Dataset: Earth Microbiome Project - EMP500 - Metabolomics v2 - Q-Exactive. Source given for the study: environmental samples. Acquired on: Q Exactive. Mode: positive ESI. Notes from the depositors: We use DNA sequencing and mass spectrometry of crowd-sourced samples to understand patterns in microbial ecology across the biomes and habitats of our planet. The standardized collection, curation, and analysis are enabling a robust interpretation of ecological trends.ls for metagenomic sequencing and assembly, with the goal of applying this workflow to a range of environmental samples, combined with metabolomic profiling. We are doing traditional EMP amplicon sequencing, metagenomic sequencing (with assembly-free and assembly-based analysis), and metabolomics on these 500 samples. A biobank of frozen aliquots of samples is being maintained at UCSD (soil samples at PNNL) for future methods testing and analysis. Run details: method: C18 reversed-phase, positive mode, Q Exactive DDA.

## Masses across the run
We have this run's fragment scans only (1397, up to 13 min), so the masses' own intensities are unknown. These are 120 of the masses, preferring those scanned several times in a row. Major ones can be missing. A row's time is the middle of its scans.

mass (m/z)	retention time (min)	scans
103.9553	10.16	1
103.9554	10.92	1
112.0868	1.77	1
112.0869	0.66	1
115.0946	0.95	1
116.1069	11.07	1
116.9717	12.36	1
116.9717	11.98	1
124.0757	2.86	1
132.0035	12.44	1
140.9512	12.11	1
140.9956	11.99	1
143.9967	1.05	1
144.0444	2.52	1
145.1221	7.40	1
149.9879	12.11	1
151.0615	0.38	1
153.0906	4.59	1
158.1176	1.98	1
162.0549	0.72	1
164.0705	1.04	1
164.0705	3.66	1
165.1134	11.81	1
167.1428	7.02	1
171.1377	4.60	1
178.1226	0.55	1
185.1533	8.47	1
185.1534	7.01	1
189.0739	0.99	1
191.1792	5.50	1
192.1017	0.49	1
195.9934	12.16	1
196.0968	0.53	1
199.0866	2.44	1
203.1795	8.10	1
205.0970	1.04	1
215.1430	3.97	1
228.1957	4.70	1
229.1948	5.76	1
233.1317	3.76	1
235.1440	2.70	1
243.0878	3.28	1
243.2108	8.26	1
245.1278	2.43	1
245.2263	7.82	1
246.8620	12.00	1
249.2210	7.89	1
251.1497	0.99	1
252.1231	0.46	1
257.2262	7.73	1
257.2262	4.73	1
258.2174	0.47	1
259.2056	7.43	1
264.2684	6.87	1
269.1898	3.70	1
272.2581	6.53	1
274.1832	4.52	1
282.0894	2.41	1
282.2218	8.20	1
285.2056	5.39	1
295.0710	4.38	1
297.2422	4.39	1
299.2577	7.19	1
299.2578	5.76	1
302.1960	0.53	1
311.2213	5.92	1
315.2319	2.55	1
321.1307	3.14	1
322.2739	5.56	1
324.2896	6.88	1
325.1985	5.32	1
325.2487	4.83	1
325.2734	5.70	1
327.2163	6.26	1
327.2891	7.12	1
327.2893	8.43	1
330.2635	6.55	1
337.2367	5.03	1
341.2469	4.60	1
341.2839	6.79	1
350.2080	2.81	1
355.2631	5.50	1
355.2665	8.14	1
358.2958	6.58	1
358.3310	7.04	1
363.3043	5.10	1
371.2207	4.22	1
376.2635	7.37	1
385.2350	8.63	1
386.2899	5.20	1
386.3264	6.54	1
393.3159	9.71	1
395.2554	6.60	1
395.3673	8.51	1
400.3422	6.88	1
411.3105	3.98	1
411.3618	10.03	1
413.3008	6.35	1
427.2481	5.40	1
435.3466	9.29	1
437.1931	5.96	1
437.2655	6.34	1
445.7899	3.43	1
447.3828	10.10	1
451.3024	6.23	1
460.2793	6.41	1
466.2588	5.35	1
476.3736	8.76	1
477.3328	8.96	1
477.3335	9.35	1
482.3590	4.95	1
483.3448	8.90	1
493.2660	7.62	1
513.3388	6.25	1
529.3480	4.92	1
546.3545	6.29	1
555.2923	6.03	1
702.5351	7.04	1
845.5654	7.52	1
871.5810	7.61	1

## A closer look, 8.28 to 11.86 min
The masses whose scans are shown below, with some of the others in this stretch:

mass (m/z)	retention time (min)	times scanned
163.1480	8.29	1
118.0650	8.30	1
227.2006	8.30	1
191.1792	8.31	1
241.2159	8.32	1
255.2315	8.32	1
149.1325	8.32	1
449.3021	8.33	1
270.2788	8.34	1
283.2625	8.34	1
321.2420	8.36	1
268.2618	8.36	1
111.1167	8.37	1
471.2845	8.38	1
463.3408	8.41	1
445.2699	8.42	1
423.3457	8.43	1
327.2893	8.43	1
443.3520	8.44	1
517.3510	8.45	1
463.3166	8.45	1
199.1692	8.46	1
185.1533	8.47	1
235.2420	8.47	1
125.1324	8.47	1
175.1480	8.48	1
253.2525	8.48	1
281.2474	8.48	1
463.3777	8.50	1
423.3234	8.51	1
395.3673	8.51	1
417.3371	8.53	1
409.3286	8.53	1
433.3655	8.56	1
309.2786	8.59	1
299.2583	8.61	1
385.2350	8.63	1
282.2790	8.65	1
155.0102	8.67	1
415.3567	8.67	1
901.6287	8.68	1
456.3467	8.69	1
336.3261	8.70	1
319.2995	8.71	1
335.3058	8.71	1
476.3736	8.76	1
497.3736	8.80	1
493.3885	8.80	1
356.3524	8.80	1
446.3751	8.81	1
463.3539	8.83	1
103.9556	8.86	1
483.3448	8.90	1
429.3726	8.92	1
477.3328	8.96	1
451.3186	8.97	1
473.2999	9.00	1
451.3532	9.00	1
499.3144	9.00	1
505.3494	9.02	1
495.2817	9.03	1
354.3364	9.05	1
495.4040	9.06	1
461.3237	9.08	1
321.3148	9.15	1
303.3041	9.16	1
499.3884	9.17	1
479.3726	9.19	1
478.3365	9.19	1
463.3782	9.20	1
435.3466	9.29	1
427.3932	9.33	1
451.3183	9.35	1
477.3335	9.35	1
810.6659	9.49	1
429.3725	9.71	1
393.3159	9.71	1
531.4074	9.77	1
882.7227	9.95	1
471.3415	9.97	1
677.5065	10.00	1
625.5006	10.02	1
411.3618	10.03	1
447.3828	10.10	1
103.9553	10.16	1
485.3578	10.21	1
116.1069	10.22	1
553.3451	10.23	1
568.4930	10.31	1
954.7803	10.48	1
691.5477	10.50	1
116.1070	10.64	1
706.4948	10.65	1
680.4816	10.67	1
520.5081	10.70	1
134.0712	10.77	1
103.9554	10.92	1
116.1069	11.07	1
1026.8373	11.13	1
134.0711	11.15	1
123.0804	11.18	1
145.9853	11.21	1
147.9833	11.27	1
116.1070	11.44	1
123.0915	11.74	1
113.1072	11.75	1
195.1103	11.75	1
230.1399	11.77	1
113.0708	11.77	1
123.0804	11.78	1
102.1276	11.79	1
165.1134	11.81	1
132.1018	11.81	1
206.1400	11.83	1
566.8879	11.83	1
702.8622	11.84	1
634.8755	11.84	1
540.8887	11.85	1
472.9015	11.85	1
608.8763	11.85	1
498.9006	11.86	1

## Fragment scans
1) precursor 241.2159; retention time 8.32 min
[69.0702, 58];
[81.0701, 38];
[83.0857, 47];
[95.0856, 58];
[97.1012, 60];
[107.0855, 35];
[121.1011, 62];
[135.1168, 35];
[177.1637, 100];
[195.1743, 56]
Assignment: Ion formula C15H29O2+; adduct and structure open. Estimated probability 1.00. Likely class: Fatty Acyls.
Fragment ions: 195.1743 C13H23O+ (loss of C2H6O); 177.1637 C13H21+; 107.0855 C8H11+; 97.1012 C7H13+; 95.0856 C7H11+; 83.0857 C6H11+; 81.0701 C6H9+; 69.0702 C5H9+

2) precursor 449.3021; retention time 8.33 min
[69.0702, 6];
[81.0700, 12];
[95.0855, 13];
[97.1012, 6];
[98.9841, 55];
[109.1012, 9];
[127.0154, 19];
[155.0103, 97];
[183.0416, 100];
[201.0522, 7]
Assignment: Tentatively the lipid LPA O-20:2 (C23H45O6P, [M+H]+). Estimated probability 0.66.
Fragment ions: 201.0522 C5H14O6P+; 183.0416 C5H12O5P+; 155.0103 C3H8O5P+; 127.0154 C2H8O4P+; 109.1012 C8H13+; 98.9841 H4O4P+; 97.1012 C7H13+; 95.0855 C7H11+; 81.0700 C6H9+; 69.0702 C5H9+

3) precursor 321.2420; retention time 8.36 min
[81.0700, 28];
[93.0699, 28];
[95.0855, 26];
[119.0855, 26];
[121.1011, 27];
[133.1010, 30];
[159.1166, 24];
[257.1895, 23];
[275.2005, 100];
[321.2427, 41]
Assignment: Tentatively the lipid FA 18:4;O ethyl ester (C20H32O3, [M+H]+). Estimated probability 0.59.
Fragment ions: 321.2427 C20H33O3+ (precursor); 275.2005 C18H27O2+ (loss of C2H6O); 257.1895 C18H25O+; 159.1166 C12H15+; 133.1010 C10H13+; 119.0855 C9H11+; 95.0855 C7H11+; 93.0699 C7H9+; 81.0700 C6H9+

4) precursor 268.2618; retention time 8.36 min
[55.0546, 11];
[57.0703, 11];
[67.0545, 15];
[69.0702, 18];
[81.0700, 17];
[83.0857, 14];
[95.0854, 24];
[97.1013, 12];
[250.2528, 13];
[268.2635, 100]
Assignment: By mass alone: 97.1013 C7H13+, 95.0854 C7H11+, 83.0857 C6H11+, 81.0700 C6H9+, 69.0702 C5H9+, 67.0545 C5H7+, 57.0703 C4H9+, 55.0546 C4H7+.

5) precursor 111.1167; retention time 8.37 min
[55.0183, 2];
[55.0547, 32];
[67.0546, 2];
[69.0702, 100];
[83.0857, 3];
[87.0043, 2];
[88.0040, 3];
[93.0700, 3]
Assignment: Ion formula C8H15+; adduct and structure open. Estimated probability 1.00.
Fragment ions: 69.0702 C5H9+ (loss of C3H6); 55.0547 C4H7+ (loss of C4H8)

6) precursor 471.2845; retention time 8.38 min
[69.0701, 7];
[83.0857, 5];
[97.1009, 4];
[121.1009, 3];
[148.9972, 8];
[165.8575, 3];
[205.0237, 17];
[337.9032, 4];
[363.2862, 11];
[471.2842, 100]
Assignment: Elutes with scan 2, and together they fit one molecule, C23H45O6P, as [M+H]+ there and [M+Na]+ here. The ion is then C23H45NaO6P+.
Fragment ions: 471.2842 C23H45NaO6P+ (precursor); 363.2862 C21H40NaO3+; 205.0237 C5H11NaO5P+; 148.9972 C2H7NaO4P+; 97.1009 C7H13+; 83.0857 C6H11+; 69.0701 C5H9+

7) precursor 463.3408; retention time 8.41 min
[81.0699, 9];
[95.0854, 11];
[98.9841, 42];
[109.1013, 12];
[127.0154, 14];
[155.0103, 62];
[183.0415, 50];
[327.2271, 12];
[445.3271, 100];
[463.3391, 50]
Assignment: Best ion formula, uncertain: C28H47O5+. A better scan would help confirm this. Some main peaks are unassigned, so the spectrum may be mixed.

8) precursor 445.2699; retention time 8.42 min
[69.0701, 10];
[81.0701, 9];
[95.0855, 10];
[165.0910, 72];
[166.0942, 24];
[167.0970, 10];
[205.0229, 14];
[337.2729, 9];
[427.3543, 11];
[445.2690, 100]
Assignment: By mass alone: 165.0910 C10H13O2+, 95.0855 C7H11+, 81.0701 C6H9+, 69.0701 C5H9+. Tentative formulas, best first: C25H37N2O5+ 0.13.

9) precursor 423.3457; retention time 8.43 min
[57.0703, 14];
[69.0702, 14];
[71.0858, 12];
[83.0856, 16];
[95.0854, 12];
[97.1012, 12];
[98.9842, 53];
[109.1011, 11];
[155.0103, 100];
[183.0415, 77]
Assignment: Best ion formula, uncertain: C26H47O4+. A better scan would help confirm this. Some main peaks are unassigned, so the spectrum may be mixed.

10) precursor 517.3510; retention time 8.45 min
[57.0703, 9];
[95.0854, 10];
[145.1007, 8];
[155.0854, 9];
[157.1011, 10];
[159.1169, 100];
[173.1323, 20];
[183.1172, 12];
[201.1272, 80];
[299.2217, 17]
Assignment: Best ion formula, uncertain: C31H49O6+. Estimated probability 0.67.
Fragment ions: 299.2217 C17H31O4+; 201.1272 C14H17O+; 183.1172 C14H15+; 173.1323 C13H17+; 159.1169 C12H15+; 157.1011 C12H13+; 155.0854 C12H11+; 145.1007 C11H13+; 95.0854 C7H11+; 57.0703 C4H9+

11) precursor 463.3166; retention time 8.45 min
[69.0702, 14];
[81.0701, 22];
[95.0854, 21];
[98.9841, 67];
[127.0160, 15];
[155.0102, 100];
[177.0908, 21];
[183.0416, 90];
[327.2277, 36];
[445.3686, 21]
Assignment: By mass alone: 95.0854 C7H11+, 81.0701 C6H9+, 69.0702 C5H9+.

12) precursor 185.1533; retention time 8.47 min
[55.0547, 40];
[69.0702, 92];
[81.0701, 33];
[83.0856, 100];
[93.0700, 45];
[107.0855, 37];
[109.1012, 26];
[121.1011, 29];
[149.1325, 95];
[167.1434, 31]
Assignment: [M+H]+ of C11H20O2; probably delta-Undecalactone, CCCCCCC1CCCC(=O)O1 or a near isomer. Estimated probability 0.80.
Possible structures (probability): 16% delta-Undecalactone, CCCCCCC1CCCC(=O)O1 as [M+H]+; 6% 11-hydroxyundecanoic acid, O=C(O)CCCCCCCCCCO as [M+H-H2O]+; 4% CCCCCCC1(C)CCC(=O)O1 as [M+H]+; 74% none of these
Fragment ions: 167.1434 C11H19O+ (loss of H2O); 149.1325 C11H17+ (loss of 2 H2O); 109.1012 C8H13+ (loss of C3H8O2); 107.0855 C8H11+; 93.0700 C7H9+; 83.0856 C6H11+; 81.0701 C6H9+; 69.0702 C5H9+; 55.0547 C4H7+

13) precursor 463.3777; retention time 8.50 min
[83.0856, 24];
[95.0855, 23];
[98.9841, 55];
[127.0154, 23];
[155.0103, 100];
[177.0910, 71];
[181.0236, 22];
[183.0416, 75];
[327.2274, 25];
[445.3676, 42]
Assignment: Likely formula C29H50O4 ([M+H]+, ion C29H51O4+). A better scan would help confirm this. Estimated probability 0.79.
Possible structures for C29H50O4 [M+H]+ (probability): 8% Alpha-Tocospiro A, CC(=O)C1(O)C(C)=C(C)C(=O)C12CCC(C)(CCCC(C)CCCC(C)CCCC(C)C)O2; 4% CC1=C(C)C(=O)C2(CCC(C)(O)CCCC(C)CCCC(C)CCCC(C)C)OC2(C)C1=O; 4% CC(=O)C12OC(C)(CCCC(C)CCCC(C)CCCC(C)C)CCC1(O)C(=O)C(C)=C2C; 3% CC1=C(CCC(C)(O)CCCC(C)CCCC(C)CCCC(C)C)C(=O)C2(C)OC2(C)C1=O; 81% none of these
Fragment ions: 445.3676 C29H49O3+ (loss of H2O); 177.0910 C11H13O2+; 95.0855 C7H11+; 83.0856 C6H11+

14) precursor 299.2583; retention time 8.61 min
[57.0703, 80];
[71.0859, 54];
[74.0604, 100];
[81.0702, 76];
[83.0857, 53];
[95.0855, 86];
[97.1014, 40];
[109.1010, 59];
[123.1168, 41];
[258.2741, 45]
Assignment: Ion formula C18H35O3+; adduct and structure open. Estimated probability 1.00. Likely class: Glycerolipids.
Fragment ions: 123.1168 C9H15+; 109.1010 C8H13+; 97.1014 C7H13+; 95.0855 C7H11+; 83.0857 C6H11+; 81.0702 C6H9+; 71.0859 C5H11+; 57.0703 C4H9+

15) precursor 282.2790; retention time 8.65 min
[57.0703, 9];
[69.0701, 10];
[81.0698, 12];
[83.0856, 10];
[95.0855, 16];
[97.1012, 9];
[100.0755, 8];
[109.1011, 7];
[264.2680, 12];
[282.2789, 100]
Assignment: Ion formula C18H36NO+; adduct and structure open. Estimated probability 1.00.
Fragment ions: 282.2789 C18H36NO+ (precursor); 264.2680 C18H34N+ (loss of H2O); 109.1011 C8H13+; 100.0755 C5H10NO+; 97.1012 C7H13+; 95.0855 C7H11+; 83.0856 C6H11+; 81.0698 C6H9+; 69.0701 C5H9+; 57.0703 C4H9+

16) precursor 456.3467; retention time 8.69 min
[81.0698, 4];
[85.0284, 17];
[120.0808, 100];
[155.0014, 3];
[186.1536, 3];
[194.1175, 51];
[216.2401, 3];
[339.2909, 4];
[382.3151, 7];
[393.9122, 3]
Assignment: Ion formula C29H46NO3+; adduct and structure open. Estimated probability 0.95.
Fragment ions: 194.1175 C11H16NO2+; 120.0808 C8H10N+; 85.0284 C4H5O2+; 81.0698 C6H9+

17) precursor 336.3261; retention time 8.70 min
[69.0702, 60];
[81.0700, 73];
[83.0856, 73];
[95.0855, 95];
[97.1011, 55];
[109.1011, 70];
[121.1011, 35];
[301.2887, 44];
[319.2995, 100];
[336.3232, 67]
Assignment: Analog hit: FA 22:1 amide | [M+H]+ | delta -2.0157 | -H2. Ion C22H42NO+, neutral C22H41NO. Reads as two fewer hydrogens (one more ring or double bond). The scaffold is a hypothesis.
Fragment ions: 336.3232 C22H42NO+ (precursor); 319.2995 C22H39O+ (loss of NH3); 301.2887 C22H37+ (loss of H2O + NH3); 109.1011 C8H13+; 97.1011 C7H13+; 95.0855 C7H11+; 83.0856 C6H11+; 81.0700 C6H9+; 69.0702 C5H9+

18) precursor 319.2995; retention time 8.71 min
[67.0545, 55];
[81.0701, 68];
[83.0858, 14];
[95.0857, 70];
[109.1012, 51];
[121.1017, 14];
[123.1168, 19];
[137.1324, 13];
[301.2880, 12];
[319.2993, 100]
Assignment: Appears at about the same time as scan 17, and together they fit one molecule, C22H41NO, as [M+H]+ there and [M+H-NH3]+ here. So this ion is probably C22H39O+.
Fragment ions: 319.2993 C22H39O+ (precursor); 301.2880 C22H37+ (loss of H2O); 137.1324 C10H17+; 123.1168 C9H15+; 109.1012 C8H13+; 95.0857 C7H11+; 83.0858 C6H11+; 81.0701 C6H9+; 67.0545 C5H7+

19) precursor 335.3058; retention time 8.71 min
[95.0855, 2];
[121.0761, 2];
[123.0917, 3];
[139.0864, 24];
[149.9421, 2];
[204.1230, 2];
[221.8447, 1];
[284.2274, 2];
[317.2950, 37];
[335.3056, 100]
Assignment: Best ion formula, uncertain: C21H39N2O+. Estimated probability 0.75.
Fragment ions: 335.3056 C21H39N2O+ (precursor); 317.2950 C21H37N2+ (loss of H2O); 139.0864 C7H11N2O+; 123.0917 C7H11N2+; 121.0761 C7H9N2+; 95.0855 C7H11+

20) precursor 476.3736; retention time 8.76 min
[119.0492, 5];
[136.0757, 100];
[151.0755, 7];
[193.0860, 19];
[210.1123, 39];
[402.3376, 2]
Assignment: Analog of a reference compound (CCCCCCCCCCCCCCCCCC(=O)NC(Cc1ccc(O)cc1)C(=O)O); mass difference +28.0313, +C2H4. That gives C29H49NO4 ([M+H]+). Probably C2H4 more (chain two carbons longer, or two methyls); the site is not known.
Fragment ions: 402.3376 C26H44NO2+ (loss of C3H6O2); 210.1123 C11H16NO3+; 193.0860 C11H13O3+; 151.0755 C9H11O2+; 136.0757 C8H10NO+; 119.0492 C8H7O+

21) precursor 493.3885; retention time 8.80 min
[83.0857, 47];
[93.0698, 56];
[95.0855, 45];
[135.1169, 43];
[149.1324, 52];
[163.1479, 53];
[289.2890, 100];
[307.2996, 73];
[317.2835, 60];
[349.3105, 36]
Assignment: Best ion formula, uncertain: C30H53O5+. Estimated probability 0.85.
Fragment ions: 349.3105 C23H41O2+; 317.2835 C22H37O+; 307.2996 C21H39O+; 289.2890 C21H37+; 163.1479 C12H19+; 149.1324 C11H17+; 135.1169 C10H15+; 95.0855 C7H11+; 93.0698 C7H9+; 83.0857 C6H11+

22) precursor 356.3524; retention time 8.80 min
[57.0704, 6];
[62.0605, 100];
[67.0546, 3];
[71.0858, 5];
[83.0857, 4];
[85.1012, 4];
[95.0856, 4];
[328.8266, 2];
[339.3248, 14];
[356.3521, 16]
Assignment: Fragments are those of a N-acylethanolamine. Mass fits NAE 20:0, C22H45NO2, as [M+H]+.
Fragment ions: 356.3521 C22H46NO2+ (precursor); 339.3248 C22H43O2+ (loss of NH3); 85.1012 C6H13+; 83.0857 C6H11+; 71.0858 C5H11+; 62.0605 C2H8NO+; 57.0704 C4H9+

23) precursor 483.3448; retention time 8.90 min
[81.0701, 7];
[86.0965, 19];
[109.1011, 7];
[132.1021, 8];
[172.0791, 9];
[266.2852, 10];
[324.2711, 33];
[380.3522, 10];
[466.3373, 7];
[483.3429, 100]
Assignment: By mass alone: 132.1021 C6H14NO2+, 109.1011 C8H13+, 86.0965 C5H12N+, 81.0701 C6H9+.

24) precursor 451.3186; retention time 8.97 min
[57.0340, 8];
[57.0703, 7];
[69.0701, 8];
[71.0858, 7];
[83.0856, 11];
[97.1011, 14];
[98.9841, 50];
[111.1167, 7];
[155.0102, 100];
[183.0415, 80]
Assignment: Likely the lipid LPA O-20:1 (C23H47O6P, [M+H]+). Estimated probability 0.74.
Fragment ions: 183.0415 C5H12O5P+; 155.0102 C3H8O5P+; 111.1167 C8H15+; 98.9841 H4O4P+; 97.1011 C7H13+; 83.0856 C6H11+; 71.0858 C5H11+; 69.0701 C5H9+; 57.0703 C4H9+; 57.0340 C3H5O+

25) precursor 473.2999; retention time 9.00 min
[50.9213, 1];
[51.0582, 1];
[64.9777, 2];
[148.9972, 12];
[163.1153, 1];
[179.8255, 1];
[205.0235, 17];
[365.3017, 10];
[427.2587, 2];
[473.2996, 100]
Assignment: Elutes with scan 24, and together they fit one molecule, C23H47O6P, as [M+H]+ there and [M+Na]+ here. The ion is then C23H47NaO6P+.
Fragment ions: 473.2996 C23H47NaO6P+ (precursor); 427.2587 C21H41NaO5P+ (loss of C2H6O); 365.3017 C21H42NaO3+; 205.0235 C5H11NaO5P+; 148.9972 C2H7NaO4P+

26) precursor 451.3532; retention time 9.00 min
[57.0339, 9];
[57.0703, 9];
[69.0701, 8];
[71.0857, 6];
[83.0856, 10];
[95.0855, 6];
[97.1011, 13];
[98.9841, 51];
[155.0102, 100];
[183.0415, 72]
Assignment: By mass alone: 97.1011 C7H13+, 95.0855 C7H11+, 83.0856 C6H11+, 71.0857 C5H11+, 69.0701 C5H9+, 57.0703 C4H9+, 57.0339 C3H5O+. Tentative formulas, best first: C29H48NaO2+ 0.13.

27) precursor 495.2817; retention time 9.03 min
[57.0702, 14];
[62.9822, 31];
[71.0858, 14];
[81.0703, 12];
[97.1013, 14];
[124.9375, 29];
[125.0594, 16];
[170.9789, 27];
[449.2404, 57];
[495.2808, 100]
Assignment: Elutes with scan 24, and together they fit one molecule, C23H47O6P, as [M+H]+ there and [M+2Na-H]+ here. Without that clue: Losses from the precursor: C2H6O to 449.2404. By mass alone: 125.0594 C7H9O2+, 97.1013 C7H13+, 81.0703 C6H9+, 71.0858 C5H11+, 57.0702 C4H9+.

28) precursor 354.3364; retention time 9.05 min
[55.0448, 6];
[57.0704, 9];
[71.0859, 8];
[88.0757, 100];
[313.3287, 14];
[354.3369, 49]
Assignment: Likely formula C22H43NO2 ([M+H]+, ion C22H44NO2+). Estimated probability 0.92.
Possible structures for C22H43NO2 [M+H]+ (probability): 11% 1-morpholin-4-yloctadecan-1-one, CCCCCCCCCCCCCCCCCC(=O)N1CCOCC1; 89% none of these
Fragment ions: 354.3369 C22H44NO2+ (precursor); 88.0757 C4H10NO+; 71.0859 C5H11+; 57.0704 C4H9+

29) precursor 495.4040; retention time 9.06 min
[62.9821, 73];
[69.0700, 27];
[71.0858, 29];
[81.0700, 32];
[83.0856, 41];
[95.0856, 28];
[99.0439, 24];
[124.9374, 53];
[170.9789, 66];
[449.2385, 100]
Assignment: Best ion formula, uncertain: C30H55O5+. Another ion of the same compound would help confirm this.

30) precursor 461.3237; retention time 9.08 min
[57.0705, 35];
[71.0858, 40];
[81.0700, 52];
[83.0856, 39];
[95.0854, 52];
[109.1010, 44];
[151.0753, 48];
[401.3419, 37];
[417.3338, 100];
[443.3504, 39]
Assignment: Losses from the precursor: CO2 to 417.3338. By mass alone: 151.0753 C9H11O2+, 109.1010 C8H13+, 95.0854 C7H11+, 83.0856 C6H11+, 81.0700 C6H9+, 71.0858 C5H11+.

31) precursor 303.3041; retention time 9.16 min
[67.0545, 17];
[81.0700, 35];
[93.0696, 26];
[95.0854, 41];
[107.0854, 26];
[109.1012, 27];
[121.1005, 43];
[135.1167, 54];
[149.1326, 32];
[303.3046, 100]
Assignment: Ion formula C22H39+; adduct and structure open. Estimated probability 0.98.
Possible structures for C22H40O [M+H-H2O]+ (probability): 5% 2-ethyl-3-[(2Z,5Z)-octadeca-2,5-dienyl]oxirane, CCCCCCCCCCCCC=CCC=CCC1OC1CC; 3% CCC=CCC=CCC=CC(O)CCCCCCCCCCC (in silico); 3% 2-dodecyl-3-[(2Z,5Z)-octa-2,5-dienyl]oxirane, CCC=CCC=CCC1OC1CCCCCCCCCCCC; 89% none of these
Fragment ions: 303.3046 C22H39+ (precursor); 149.1326 C11H17+; 135.1167 C10H15+; 109.1012 C8H13+; 107.0854 C8H11+; 95.0854 C7H11+; 93.0696 C7H9+; 81.0700 C6H9+; 67.0545 C5H7+

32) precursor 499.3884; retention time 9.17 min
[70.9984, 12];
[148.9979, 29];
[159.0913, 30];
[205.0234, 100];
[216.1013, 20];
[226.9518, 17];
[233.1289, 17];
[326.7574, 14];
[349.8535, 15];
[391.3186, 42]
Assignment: Best ion formula, uncertain: C31H51N2O3+.

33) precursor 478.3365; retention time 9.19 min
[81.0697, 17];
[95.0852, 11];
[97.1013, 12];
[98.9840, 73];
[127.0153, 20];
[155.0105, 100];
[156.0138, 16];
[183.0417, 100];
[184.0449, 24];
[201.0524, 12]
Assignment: By mass alone: 97.1013 C7H13+, 95.0852 C7H11+, 81.0697 C6H9+.

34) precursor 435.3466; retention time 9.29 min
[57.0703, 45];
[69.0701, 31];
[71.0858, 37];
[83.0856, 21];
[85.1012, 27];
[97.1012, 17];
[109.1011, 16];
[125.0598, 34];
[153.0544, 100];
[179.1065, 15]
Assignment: Ion formula C27H47O4+; adduct and structure open. Estimated probability 0.98.
Fragment ions: 179.1065 C11H15O2+; 153.0544 C8H9O3+; 125.0598 C7H9O2+; 109.1011 C8H13+; 97.1012 C7H13+; 85.1012 C6H13+; 83.0856 C6H11+; 71.0858 C5H11+; 69.0701 C5H9+; 57.0703 C4H9+

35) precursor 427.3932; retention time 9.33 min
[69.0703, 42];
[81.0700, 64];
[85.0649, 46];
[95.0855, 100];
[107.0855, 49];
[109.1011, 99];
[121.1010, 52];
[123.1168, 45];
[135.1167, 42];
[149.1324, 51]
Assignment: Likely formula C30H50O ([M+H]+, ion C30H51O+). Estimated probability 0.94. Likely class: Prenol lipids.
Possible structures for C30H50O [M+H]+ (probability): 48% Friedelin, CC1C(=O)CCC2C1(C)CCC1C2(C)CCC2(C)C3CC(C)(C)CCC3(C)CCC12C; 8% Germanicol, CC1(C)C=C2C3CCC4C5(C)CCC(O)C(C)(C)C5CCC4(C)C3(C)CCC2(C)CC1; 5% CC1C(=O)CCC2C1(C)CCC1(C)C3(C)CCC4(C)CCC(C)(C)CC4C3CCC21C; 3% CC1CC(C)(C)CC2C1CCC1(C)C3CCC4(C)C(C)C(=O)CCC4C3(C)CCC21C; 36% none of these
Fragment ions: 149.1324 C11H17+; 135.1167 C10H15+; 123.1168 C9H15+; 109.1011 C8H13+; 107.0855 C8H11+; 95.0855 C7H11+; 85.0649 C5H9O+; 81.0700 C6H9+; 69.0703 C5H9+

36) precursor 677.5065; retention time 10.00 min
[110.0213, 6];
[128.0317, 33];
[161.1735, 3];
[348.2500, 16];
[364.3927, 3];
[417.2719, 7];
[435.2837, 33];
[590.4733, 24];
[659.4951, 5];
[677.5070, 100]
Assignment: Likely formula C37H70N2O7 ([M+Na]+, ion C37H70N2NaO7+). Estimated probability 0.98. Likely class: Carboxylic acids and derivatives.
Possible structures for C37H70N2O7 [M+Na]+ (probability): 44% CC(C)CCCCCCCCCCCC(=O)OC(CCCCCCCCCCCC(C)C)CC(=O)NCC(=O)NC(CO)C(=O)O; 16% NAGlySer 15:0/17:0, CCCCCCCCCCCCCCC(=O)OC(CCCCCCCC)CCCCCCCC(=O)NCC(=O)NC(CO)C(=O)O; 5% CCCC(C)CCCCCCCCCC(CC(=O)NCC(=O)NC(CO)C(=O)O)OC(=O)CCCCCCCCCCCC(C)C; 35% none of these
Fragment ions: 677.5070 C37H70N2NaO7+ (precursor); 659.4951 C37H68N2NaO6+ (loss of H2O); 590.4733 C34H65NNaO5+ (loss of C3H5NO2); 435.2837 C22H40N2NaO5+; 417.2719 C22H38N2NaO4+; 364.3927 C25H50N+; 348.2500 C19H35NNaO3+; 128.0317 C3H7NNaO3+; 110.0213 C3H5NNaO2+

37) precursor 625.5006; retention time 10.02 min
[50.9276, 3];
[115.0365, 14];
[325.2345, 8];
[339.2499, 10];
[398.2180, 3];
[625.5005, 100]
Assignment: Tentative formulas, best first: C35H70NaO7+ 0.09.

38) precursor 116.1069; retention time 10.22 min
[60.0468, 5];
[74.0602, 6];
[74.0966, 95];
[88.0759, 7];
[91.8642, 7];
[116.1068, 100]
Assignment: Ion formula C6H14NO+; adduct and structure open. Estimated probability 1.00. Likely class: Carboxylic acids and derivatives.
Fragment ions: 116.1068 C6H14NO+ (precursor); 88.0759 C4H10NO+ (loss of C2H4); 74.0966 C4H12N+ (loss of C2H2O); 74.0602 C3H8NO+ (loss of C3H6)

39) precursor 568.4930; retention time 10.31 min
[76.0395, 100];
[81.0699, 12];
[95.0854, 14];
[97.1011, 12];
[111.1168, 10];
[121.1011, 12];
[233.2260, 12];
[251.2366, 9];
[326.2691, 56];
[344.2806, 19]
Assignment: Likely formula C34H65NO5 ([M+H]+, ion C34H66NO5+). Estimated probability 0.99. Likely class: Carboxylic acids and derivatives.
Possible structures for C34H65NO5 [M+H]+ (probability): 48% CC(C)CCCCCCCCCCCC(=O)OC(CCCCCCCCCCCC(C)C)CC(=O)NCC(=O)O; 52% none of these
Fragment ions: 326.2691 C19H36NO3+; 251.2366 C17H31O+; 233.2260 C17H29+; 111.1168 C8H15+; 97.1011 C7H13+; 95.0854 C7H11+; 81.0699 C6H9+; 76.0395 C2H6NO2+

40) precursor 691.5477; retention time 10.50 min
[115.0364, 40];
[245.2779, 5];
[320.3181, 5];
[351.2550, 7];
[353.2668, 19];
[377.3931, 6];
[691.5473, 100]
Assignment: Best ion formula, uncertain: C40H76NaO7+. Estimated probability 0.55.
Fragment ions: 691.5473 C40H76NaO7+ (precursor); 353.2668 C19H38NaO4+; 115.0364 C3H8NaO3+

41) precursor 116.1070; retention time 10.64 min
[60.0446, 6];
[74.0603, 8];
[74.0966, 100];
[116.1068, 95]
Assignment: Ion formula C6H14NO+; adduct and structure open. Estimated probability 1.00. Likely class: Carboxylic acids and derivatives.
Fragment ions: 116.1068 C6H14NO+ (precursor); 74.0966 C4H12N+ (loss of C2H2O); 74.0603 C3H8NO+ (loss of C3H6); 60.0446 C2H6NO+ (loss of C4H8)

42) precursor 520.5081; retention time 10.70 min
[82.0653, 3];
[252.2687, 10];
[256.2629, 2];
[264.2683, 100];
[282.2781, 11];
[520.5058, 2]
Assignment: Fragments are those of a ceramide. Mass fits Cer 18:1;O2/16:0, C34H67NO3, as [M+H-H2O]+. Double-bond positions are not determined.
Fragment ions: 520.5058 C34H66NO2+ (precursor); 282.2781 C18H36NO+; 264.2683 C18H34N+; 252.2687 C17H34N+

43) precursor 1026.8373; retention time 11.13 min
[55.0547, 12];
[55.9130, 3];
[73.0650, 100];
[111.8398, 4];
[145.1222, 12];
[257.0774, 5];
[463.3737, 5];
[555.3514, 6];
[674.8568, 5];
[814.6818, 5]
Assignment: By mass alone: 145.1222 C8H17O2+, 73.0650 C4H9O+, 55.0547 C4H7+.

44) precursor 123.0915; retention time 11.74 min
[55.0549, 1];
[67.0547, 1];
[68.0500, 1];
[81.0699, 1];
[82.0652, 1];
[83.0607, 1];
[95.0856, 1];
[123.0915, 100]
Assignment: Ion formula C7H11N2+; adduct and structure open. Estimated probability 0.99.
Fragment ions: 123.0915 C7H11N2+ (precursor); 83.0607 C4H7N2+ (loss of C3H4); 82.0652 C5H8N+ (loss of C2H3N); 81.0699 C6H9+ (loss of CH2N2); 68.0500 C4H6N+ (loss of C3H5N); 67.0547 C5H7+ (loss of C2H4N2); 55.0549 C4H7+ (loss of C3H4N2)

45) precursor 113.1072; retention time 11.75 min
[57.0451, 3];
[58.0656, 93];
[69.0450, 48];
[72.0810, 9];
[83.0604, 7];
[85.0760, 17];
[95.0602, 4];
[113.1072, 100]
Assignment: Likely formula C6H12N2 ([M+H]+, ion C6H13N2+). Estimated probability 0.81. Likely class: Organonitrogen compounds.
Possible structures for C6H13N2 [M]+ (probability): 15% cyanomethyl-ethyl-dimethylazanium, CC[N+](C)(C)CC#N; 85% none of these
Fragment ions: 113.1072 C6H13N2+ (precursor); 85.0760 C4H9N2+ (loss of C2H4); 83.0604 C4H7N2+ (loss of C2H6); 72.0810 C4H10N+ (loss of C2H3N); 69.0450 C3H5N2+ (loss of C3H8); 58.0656 C3H8N+ (loss of C3H5N)

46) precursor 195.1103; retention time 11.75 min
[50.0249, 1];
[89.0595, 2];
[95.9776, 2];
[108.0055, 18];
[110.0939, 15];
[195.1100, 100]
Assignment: Likely formula C8H16N2O2 ([M+Na]+, ion C8H16N2NaO2+). Estimated probability 0.97.
Fragment ions: 195.1100 C8H16N2NaO2+ (precursor); 110.0939 C5H13NNa+ (loss of C3H3NO2); 108.0055 C3H3NNaO2+ (loss of C5H13N)

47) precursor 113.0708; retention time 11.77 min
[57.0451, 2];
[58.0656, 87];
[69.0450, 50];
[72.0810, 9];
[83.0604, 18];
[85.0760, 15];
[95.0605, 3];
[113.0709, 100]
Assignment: Ion formula C5H9N2O+; adduct and structure open. Estimated probability 1.00.
Fragment ions: 113.0709 C5H9N2O+ (precursor); 85.0760 C4H9N2+ (loss of CO); 83.0604 C4H7N2+ (loss of CH2O); 69.0450 C3H5N2+ (loss of C2H4O); 58.0656 C3H8N+ (loss of C2HNO)

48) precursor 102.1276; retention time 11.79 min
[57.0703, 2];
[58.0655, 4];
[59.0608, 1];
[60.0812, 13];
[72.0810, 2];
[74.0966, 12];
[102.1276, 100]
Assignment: Ion formula C6H16N+; adduct and structure open. Estimated probability 1.00. Likely class: Organonitrogen compounds.
Fragment ions: 102.1276 C6H16N+ (precursor); 74.0966 C4H12N+ (loss of C2H4); 72.0810 C4H10N+ (loss of C2H6); 60.0812 C3H10N+ (loss of C3H6); 58.0655 C3H8N+ (loss of C3H8); 57.0703 C4H9+ (loss of C2H7N)

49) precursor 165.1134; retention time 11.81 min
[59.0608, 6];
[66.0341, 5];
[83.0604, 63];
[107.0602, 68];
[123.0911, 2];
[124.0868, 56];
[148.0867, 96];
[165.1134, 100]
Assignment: Ion formula C8H13N4+; adduct and structure open. Estimated probability 1.00.
Fragment ions: 165.1134 C8H13N4+ (precursor); 148.0867 C8H10N3+ (loss of NH3); 124.0868 C6H10N3+ (loss of C2H3N); 107.0602 C6H7N2+ (loss of C2H6N2); 83.0604 C4H7N2+ (loss of C4H6N2); 66.0341 C4H4N+ (loss of C4H9N3); 59.0608 C2H7N2+

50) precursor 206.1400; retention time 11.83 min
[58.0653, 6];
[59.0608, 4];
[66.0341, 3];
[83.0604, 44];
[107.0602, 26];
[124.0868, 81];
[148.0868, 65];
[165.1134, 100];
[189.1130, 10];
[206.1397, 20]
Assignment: Ion formula C10H16N5+; adduct and structure open. Estimated probability 1.00.
Fragment ions: 206.1397 C10H16N5+ (precursor); 189.1130 C10H13N4+ (loss of NH3); 165.1134 C8H13N4+ (loss of C2H3N); 148.0868 C8H10N3+ (loss of C2H6N2); 124.0868 C6H10N3+ (loss of C4H6N2); 107.0602 C6H7N2+ (loss of C4H9N3); 83.0604 C4H7N2+; 59.0608 C2H7N2+; 58.0653 C3H8N+

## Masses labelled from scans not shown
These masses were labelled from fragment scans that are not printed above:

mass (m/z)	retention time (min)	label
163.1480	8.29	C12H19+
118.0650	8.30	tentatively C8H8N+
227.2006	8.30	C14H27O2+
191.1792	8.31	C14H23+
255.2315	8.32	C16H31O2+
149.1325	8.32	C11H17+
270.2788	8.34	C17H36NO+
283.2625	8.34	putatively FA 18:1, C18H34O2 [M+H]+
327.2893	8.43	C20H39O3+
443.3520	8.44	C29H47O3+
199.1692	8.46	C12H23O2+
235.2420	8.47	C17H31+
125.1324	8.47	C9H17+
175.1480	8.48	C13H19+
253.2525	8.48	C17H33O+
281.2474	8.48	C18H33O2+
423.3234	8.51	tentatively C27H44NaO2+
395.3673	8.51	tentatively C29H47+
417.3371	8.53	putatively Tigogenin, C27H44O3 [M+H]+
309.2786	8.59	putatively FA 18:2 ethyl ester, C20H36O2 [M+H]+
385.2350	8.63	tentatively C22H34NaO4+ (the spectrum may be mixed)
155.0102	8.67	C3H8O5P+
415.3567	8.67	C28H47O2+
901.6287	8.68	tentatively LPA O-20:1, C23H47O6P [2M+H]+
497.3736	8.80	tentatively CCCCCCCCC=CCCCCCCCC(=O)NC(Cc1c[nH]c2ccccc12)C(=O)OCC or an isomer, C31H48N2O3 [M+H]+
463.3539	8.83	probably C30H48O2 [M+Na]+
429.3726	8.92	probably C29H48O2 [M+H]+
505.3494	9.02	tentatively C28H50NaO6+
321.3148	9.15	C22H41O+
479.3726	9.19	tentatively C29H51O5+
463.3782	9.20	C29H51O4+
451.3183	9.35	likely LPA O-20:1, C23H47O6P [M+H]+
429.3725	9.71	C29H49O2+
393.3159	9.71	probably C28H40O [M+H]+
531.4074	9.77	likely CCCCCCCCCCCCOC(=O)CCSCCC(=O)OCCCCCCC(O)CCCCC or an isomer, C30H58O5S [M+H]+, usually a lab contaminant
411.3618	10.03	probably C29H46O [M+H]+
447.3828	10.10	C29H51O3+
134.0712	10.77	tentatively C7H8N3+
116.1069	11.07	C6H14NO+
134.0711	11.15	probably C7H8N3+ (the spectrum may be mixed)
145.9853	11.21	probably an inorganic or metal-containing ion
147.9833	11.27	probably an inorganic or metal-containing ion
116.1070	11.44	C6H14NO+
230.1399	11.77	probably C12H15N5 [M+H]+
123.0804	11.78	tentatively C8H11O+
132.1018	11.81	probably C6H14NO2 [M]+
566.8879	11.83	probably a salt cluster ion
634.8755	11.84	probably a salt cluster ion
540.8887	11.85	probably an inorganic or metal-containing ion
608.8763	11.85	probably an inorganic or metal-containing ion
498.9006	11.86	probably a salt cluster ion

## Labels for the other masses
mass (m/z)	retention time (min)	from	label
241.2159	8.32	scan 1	C15H29O2+
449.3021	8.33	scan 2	tentatively LPA O-20:2, C23H45O6P [M+H]+
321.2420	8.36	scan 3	tentatively FA 18:4;O ethyl ester, C20H32O3 [M+H]+
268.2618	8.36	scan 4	unlabelled
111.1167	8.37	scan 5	C8H15+
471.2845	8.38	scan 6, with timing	probably [M+Na]+ of the molecule that gives 449.3021 (tentatively LPA O-20:2)
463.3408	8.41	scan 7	tentatively C28H47O5+ (the spectrum may be mixed)
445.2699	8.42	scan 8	unlabelled
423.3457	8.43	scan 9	tentatively C26H47O4+ (the spectrum may be mixed)
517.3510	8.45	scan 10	tentatively C31H49O6+
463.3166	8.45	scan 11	unlabelled
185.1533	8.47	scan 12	likely delta-Undecalactone or an isomer, C11H20O2 [M+H]+
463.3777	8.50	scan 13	probably C29H50O4 [M+H]+
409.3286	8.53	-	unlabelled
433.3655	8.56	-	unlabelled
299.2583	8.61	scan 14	C18H35O3+
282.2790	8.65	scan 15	C18H36NO+
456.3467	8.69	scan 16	C29H46NO3+
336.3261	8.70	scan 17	probably C22H41NO [M+H]+
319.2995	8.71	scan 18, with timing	probably [M+H-NH3]+ of the molecule that gives 336.3261 (C22H41NO)
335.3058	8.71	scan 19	tentatively C21H39N2O+
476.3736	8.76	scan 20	probably C29H49NO4 [M+H]+
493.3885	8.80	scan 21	tentatively C30H53O5+
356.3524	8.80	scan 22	NAE 20:0, C22H45NO2 [M+H]+
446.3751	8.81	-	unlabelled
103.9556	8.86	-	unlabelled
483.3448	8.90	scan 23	unlabelled
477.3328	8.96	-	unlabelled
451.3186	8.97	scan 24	likely LPA O-20:1, C23H47O6P [M+H]+
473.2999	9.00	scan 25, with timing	probably [M+Na]+ of the molecule that gives 451.3186 (likely LPA O-20:1)
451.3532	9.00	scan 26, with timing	probably [M+Na]+ of the molecule that gives 429.3726 (C29H48O2)
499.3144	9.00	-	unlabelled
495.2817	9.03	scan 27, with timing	probably [M+2Na-H]+ of the molecule that gives 451.3186 (likely LPA O-20:1)
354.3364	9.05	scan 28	probably C22H43NO2 [M+H]+
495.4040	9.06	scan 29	tentatively C30H55O5+
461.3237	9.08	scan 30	unlabelled
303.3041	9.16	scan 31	C22H39+
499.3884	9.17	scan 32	tentatively C31H51N2O3+
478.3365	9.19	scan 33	unlabelled
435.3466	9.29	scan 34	C27H47O4+
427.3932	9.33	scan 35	probably C30H50O [M+H]+
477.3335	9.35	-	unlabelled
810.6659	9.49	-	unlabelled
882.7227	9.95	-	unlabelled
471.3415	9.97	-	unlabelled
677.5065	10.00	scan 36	probably C37H70N2O7 [M+Na]+
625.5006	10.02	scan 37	unlabelled
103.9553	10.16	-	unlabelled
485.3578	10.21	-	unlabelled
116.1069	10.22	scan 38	C6H14NO+
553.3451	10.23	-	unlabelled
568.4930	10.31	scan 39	probably C34H65NO5 [M+H]+
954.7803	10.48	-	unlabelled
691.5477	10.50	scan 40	tentatively C40H76NaO7+
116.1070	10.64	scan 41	C6H14NO+
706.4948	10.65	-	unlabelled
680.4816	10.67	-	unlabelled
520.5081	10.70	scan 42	Cer 18:1;O2/16:0, C34H67NO3 [M+H-H2O]+
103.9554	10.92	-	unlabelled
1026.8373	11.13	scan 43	unlabelled
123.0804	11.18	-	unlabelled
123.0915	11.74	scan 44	C7H11N2+
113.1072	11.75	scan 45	probably C6H12N2 [M+H]+
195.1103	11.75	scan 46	probably C8H16N2O2 [M+Na]+
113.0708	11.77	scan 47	C5H9N2O+
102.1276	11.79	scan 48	C6H16N+
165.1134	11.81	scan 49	C8H13N4+
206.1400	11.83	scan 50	C10H16N5+
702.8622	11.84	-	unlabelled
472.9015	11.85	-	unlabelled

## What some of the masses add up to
- At 8.33 min, 2 masses probably come from one molecule, tentatively LPA O-20:2 (C23H45O6P): 449.3021 [M+H]+ and 471.2845 [M+Na]+.
- At 8.70 min, 2 masses probably come from one molecule, C22H41NO: 336.3261 [M+H]+ and 319.2995 [M+H-NH3]+.
- At 8.92 min, 2 masses probably come from one molecule, C29H48O2: 429.3726 [M+H]+ and 451.3532 [M+Na]+.
- At 8.97 min, 3 masses probably come from one molecule, likely LPA O-20:1 (C23H47O6P): 451.3186 [M+H]+, 473.2999 [M+Na]+ and 495.2817 [M+2Na-H]+.